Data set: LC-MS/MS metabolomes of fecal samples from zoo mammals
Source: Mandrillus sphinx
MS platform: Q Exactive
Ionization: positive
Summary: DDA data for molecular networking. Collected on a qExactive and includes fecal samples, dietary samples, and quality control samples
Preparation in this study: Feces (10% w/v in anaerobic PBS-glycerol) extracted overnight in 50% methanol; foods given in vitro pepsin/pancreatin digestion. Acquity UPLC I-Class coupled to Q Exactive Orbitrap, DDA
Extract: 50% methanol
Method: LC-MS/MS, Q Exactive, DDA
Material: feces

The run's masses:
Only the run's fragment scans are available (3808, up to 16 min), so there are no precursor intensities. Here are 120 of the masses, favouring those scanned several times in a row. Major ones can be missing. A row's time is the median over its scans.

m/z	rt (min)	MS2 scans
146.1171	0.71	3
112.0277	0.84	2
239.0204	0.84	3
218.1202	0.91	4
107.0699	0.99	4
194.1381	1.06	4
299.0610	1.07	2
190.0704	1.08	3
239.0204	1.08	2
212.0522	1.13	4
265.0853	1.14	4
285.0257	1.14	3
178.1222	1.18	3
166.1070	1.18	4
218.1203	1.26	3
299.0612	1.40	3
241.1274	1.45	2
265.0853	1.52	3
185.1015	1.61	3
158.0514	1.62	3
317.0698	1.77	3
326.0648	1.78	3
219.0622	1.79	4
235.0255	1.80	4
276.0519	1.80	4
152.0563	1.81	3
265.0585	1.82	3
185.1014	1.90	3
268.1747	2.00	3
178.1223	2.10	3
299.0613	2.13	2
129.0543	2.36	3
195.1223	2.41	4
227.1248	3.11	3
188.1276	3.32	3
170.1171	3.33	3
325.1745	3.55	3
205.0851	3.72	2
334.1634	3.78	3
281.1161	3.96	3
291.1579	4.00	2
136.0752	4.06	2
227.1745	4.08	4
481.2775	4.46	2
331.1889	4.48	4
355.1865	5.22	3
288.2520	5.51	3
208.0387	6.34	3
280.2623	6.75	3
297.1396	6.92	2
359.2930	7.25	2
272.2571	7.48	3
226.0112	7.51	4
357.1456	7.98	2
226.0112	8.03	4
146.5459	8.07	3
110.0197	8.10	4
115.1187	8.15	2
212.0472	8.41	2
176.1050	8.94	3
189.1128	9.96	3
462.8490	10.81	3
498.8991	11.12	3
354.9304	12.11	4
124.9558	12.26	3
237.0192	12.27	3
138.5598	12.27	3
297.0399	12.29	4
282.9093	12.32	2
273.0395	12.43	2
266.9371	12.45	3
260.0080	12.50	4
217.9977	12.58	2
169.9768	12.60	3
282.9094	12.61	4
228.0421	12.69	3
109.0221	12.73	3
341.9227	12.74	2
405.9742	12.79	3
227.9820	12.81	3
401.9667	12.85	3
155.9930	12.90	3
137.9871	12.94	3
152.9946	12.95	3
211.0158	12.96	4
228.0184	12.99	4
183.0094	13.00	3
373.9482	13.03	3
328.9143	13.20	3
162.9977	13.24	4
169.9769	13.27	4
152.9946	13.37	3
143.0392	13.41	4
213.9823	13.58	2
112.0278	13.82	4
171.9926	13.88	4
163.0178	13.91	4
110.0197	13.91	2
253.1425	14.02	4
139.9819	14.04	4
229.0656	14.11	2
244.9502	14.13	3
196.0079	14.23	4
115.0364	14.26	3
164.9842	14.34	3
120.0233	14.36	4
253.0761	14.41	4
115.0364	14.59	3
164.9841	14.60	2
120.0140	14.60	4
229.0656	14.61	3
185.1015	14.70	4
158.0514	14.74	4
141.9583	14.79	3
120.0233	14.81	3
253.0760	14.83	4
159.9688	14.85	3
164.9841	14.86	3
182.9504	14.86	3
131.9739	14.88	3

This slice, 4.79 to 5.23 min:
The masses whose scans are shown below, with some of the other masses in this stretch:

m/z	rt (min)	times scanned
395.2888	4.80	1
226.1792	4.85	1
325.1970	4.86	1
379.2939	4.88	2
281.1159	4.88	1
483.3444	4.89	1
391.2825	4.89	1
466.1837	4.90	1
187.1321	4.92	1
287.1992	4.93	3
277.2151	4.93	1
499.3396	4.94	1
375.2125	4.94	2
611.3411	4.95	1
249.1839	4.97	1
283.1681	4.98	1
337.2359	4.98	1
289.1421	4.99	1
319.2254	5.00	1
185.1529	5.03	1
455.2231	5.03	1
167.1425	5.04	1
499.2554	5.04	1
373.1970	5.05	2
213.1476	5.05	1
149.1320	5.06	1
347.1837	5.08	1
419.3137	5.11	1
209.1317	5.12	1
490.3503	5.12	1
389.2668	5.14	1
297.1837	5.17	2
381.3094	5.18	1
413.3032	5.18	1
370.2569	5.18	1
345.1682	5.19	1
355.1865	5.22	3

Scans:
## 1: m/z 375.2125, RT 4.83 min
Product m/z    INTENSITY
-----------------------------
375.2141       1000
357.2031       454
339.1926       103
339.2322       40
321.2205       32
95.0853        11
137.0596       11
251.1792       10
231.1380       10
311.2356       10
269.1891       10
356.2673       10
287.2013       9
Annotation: Ion C20H32NaO5+, likely [M+Na]+ of C20H32O5; structure open.
Chance of each structure for C20H32O5 [M+Na]+: 0.14 Prostaglandin E2, CCCCCC(O)C=CC1C(O)CC(=O)C1CC=CCCCC(=O)O | 0.11 PGI2, CCCCCC(O)C=CC1C(O)CC2OC(=CCCCC(=O)O)CC21 | 0.05 CC1=CC(=O)CC(C)(O)C2C(O)CC(C)(O)C2C(=O)C(C(C)C)CC1 | 0.70 other

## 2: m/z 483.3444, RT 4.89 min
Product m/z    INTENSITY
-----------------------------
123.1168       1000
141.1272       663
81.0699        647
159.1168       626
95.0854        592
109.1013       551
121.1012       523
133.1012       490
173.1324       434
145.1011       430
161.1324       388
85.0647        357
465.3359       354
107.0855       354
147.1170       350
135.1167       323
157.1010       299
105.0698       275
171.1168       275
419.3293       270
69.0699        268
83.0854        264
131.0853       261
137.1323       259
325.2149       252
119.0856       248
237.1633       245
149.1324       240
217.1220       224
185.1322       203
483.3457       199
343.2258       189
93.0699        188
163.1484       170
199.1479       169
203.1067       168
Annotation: Level 3: related to the [M+H-H2O]+ ion of enoxolone, CC1(C(=O)O)CCC2(C)CCC3(C)C(=CC(=O)C4C5(C)CCC(O)C(C)(C)C5CCC43C)C2C1, with +CH2O (+30.0106 Da). (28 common, 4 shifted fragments) That gives C31H47O4+. The formula is firmer than the structure.

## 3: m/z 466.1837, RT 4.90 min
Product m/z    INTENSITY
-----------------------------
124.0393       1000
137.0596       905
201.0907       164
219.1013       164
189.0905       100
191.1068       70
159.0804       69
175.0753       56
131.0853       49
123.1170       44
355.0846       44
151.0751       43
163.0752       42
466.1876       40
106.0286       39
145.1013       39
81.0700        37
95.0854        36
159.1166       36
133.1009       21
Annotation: Ion C26H28NO7+, likely [M+H]+ of C26H27NO7; structure open.
Chance of each structure for C26H27NO7 [M+H]+: 0.13 COc1cc(CC2COC(c3ccc(O)c(OC)c3)C2COC(=O)c2cccnc2)ccc1O (in silico) | 0.87 other

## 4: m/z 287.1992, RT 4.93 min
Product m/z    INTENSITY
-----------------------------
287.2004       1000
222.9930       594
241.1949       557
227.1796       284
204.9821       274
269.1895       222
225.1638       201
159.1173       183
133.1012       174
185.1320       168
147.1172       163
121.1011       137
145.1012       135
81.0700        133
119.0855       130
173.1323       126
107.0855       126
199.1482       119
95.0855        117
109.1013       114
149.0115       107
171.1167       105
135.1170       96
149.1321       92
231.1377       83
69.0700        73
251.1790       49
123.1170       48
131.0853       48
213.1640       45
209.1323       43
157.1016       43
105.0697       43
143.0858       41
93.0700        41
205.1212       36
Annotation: Mass differences fit H2O to 269.1895, CH2O2 to 241.1949, C4H8 to 231.1377, C2H4O2 to 227.1796. Composition C19H27O2+; not identified further.

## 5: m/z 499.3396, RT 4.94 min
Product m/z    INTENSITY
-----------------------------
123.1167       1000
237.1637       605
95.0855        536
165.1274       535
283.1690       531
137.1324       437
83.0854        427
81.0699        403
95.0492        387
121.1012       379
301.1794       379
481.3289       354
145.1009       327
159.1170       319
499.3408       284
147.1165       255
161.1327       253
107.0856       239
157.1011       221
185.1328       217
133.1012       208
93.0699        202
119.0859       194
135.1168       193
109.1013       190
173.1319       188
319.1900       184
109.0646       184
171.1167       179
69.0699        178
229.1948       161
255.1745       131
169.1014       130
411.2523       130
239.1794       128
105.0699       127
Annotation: Composition C31H47O5+; not identified further. Class: Prenol lipids.

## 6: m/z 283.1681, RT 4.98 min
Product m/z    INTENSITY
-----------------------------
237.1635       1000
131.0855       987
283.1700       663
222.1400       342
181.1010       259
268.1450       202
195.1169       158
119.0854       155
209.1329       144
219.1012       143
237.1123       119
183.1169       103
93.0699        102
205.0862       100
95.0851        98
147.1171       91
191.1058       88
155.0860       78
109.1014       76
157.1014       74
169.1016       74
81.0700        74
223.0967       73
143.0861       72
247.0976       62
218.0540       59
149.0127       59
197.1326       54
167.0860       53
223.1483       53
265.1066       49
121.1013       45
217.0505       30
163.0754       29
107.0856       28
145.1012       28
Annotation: Composition C19H23O2+; not identified further.

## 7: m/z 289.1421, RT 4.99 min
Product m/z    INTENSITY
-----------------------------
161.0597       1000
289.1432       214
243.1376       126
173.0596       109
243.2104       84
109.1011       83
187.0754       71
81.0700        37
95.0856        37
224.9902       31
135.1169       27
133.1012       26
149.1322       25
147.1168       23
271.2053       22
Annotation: Composition C17H21O4+; not identified further.

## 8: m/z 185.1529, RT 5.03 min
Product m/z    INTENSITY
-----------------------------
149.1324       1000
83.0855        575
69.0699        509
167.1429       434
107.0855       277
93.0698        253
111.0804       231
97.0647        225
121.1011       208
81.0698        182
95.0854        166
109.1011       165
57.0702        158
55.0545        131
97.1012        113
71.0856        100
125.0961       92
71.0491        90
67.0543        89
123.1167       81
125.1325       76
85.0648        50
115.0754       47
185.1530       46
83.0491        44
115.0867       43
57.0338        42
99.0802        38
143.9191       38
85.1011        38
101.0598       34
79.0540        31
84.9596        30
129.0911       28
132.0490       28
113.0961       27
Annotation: Mass differences fit H2O to 167.1429, 2 H2O to 149.1324. Likely delta-Undecalactone, CCCCCCC1CCCC(=O)O1 or a close isomer (C11H20O2, [M+H]+).
Chance of each structure: 0.31 delta-Undecalactone, CCCCCCC1CCCC(=O)O1 as [M+H]+ | 0.06 11-hydroxyundecanoic acid, O=C(O)CCCCCCCCCCO as [M+H-H2O]+ | 0.04 CCCCCCC1(C)CCC(=O)O1 as [M+H]+ | 0.59 other

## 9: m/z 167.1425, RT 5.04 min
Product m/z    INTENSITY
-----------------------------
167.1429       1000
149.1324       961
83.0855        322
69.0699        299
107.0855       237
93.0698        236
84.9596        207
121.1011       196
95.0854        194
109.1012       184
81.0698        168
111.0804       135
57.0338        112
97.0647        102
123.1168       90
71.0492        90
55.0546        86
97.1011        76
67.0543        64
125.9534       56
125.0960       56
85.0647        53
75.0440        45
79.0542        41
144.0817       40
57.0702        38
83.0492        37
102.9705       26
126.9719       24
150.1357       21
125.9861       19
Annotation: Appears at about the same time as scan 8, and together they fit one molecule, C11H20O2, as [M+H]+ there and [M+H-H2O]+ here. So this ion is probably C11H19O+.

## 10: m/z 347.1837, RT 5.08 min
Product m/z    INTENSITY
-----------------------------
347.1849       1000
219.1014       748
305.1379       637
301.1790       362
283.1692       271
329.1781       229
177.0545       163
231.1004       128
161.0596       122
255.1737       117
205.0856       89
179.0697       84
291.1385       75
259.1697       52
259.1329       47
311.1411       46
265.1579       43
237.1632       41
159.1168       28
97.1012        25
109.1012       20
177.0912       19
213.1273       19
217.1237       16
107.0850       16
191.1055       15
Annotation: Composition C20H27O5+; not identified further.

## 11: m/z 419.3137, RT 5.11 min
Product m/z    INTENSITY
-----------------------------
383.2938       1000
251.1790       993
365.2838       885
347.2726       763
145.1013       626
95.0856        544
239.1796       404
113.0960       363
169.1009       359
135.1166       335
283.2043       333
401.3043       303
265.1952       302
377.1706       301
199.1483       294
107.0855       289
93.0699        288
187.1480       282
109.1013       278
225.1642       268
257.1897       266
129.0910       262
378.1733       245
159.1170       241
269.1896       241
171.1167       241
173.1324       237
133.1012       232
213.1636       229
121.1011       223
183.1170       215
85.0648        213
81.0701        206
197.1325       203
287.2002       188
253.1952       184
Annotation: Level 3: related to the [M+H-H2O]+ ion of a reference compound, CC(CCC(O)CCO)C1CCC2C3C(O)CC4CC(O)CCC4(C)C3CC(O)C12C, with -H2 (-2.0157 Da). 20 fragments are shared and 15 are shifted. That gives C26H43O4+. The scaffold is a hypothesis.

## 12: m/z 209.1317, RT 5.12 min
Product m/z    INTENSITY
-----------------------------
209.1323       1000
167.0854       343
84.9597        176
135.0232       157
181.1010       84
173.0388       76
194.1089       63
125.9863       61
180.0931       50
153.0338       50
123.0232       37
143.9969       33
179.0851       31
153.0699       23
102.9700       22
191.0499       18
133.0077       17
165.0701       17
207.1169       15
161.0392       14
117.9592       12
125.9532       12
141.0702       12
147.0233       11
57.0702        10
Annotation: Mass differences fit C2H4 to 181.1010, C3H6 to 167.0854. Best ion formula, uncertain: C16H17+.

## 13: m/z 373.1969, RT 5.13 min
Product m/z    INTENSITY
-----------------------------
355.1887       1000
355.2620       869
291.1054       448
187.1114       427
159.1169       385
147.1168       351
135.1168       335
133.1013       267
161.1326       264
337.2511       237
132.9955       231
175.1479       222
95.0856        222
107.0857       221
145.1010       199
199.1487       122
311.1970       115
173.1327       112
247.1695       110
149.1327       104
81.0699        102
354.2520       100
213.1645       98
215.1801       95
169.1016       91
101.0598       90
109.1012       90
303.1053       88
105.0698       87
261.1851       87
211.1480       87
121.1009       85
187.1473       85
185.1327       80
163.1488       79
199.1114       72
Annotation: Ion C20H30NaO5+, likely [M+Na]+ of C20H30O5; structure open.

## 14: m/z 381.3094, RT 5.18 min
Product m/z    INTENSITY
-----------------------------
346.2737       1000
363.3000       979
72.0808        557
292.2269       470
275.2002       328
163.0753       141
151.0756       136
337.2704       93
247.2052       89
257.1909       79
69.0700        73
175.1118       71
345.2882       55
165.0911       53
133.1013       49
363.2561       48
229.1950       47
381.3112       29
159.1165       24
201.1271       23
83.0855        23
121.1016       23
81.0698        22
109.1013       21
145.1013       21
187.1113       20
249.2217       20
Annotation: Composition C22H41N2O3+; not identified further.

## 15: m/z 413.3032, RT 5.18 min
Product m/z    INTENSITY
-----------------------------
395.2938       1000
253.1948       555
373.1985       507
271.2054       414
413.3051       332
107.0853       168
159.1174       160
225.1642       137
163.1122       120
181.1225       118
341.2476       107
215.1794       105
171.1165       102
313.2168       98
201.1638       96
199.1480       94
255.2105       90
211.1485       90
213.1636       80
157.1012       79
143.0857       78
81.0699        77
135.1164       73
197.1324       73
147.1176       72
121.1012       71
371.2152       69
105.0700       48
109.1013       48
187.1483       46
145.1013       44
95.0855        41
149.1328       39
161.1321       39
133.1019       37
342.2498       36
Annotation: Mass differences fit H2O to 395.2938. Ion C27H41O3+, likely [M+H-2H2O]+ of C27H44O5; structure open.

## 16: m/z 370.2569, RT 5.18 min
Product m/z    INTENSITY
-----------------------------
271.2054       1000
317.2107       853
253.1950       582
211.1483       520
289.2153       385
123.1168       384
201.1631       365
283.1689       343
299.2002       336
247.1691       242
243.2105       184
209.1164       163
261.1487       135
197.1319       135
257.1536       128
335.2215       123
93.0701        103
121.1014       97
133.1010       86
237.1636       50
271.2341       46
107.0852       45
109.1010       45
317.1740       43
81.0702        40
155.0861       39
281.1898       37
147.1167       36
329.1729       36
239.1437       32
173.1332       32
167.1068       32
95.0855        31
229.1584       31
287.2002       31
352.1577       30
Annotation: Ion C20H36NO5+, likely [M+NH4]+ of C20H32O5; structure open.

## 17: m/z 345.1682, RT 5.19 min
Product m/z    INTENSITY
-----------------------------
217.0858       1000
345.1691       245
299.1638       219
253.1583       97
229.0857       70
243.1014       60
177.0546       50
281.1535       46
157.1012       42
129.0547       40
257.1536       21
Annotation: Composition C20H25O5+; not identified further.

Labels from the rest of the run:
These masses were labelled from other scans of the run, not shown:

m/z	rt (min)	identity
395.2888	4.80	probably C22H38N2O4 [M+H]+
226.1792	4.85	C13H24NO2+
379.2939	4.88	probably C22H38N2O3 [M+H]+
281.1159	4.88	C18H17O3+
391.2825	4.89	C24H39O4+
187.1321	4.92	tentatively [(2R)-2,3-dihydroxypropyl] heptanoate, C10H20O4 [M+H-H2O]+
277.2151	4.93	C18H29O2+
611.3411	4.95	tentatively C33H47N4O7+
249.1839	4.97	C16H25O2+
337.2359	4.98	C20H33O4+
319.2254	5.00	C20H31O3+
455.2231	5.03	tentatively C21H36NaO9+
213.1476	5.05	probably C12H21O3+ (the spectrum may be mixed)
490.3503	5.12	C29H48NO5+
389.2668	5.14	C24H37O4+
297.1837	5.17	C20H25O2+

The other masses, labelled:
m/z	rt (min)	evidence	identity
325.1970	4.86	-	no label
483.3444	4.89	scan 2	C31H47O4+
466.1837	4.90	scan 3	probably C26H27NO7 [M+H]+
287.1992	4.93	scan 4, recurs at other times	C19H27O2+ (perhaps background, or a peak's tail)
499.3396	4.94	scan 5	C31H47O5+
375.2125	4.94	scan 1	probably C20H32O5 [M+Na]+
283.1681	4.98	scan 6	C19H23O2+
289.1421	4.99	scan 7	C17H21O4+
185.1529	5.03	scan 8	likely delta-Undecalactone or an isomer, C11H20O2 [M+H]+
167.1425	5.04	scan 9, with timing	probably [M+H-H2O]+ of the molecule that gives 185.1529 (likely delta-Undecalactone or an isomer)
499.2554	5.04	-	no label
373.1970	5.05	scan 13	probably C20H30O5 [M+Na]+
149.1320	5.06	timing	probably [M+H-2H2O]+ of the molecule that gives 185.1529 (likely delta-Undecalactone or an isomer)
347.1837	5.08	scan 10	C20H27O5+
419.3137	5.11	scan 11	C26H43O4+
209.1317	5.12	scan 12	tentatively C16H17+
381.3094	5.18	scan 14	C22H41N2O3+
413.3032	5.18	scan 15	probably C27H44O5 [M+H-2H2O]+
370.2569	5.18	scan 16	probably C20H32O5 [M+NH4]+
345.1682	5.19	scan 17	C20H25O5+
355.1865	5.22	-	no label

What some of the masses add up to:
- At 5.03 min, 3 masses probably come from one molecule, likely delta-Undecalactone or an isomer (C11H20O2): 185.1529 [M+H]+, 167.1425 [M+H-H2O]+ and 149.1320 [M+H-2H2O]+.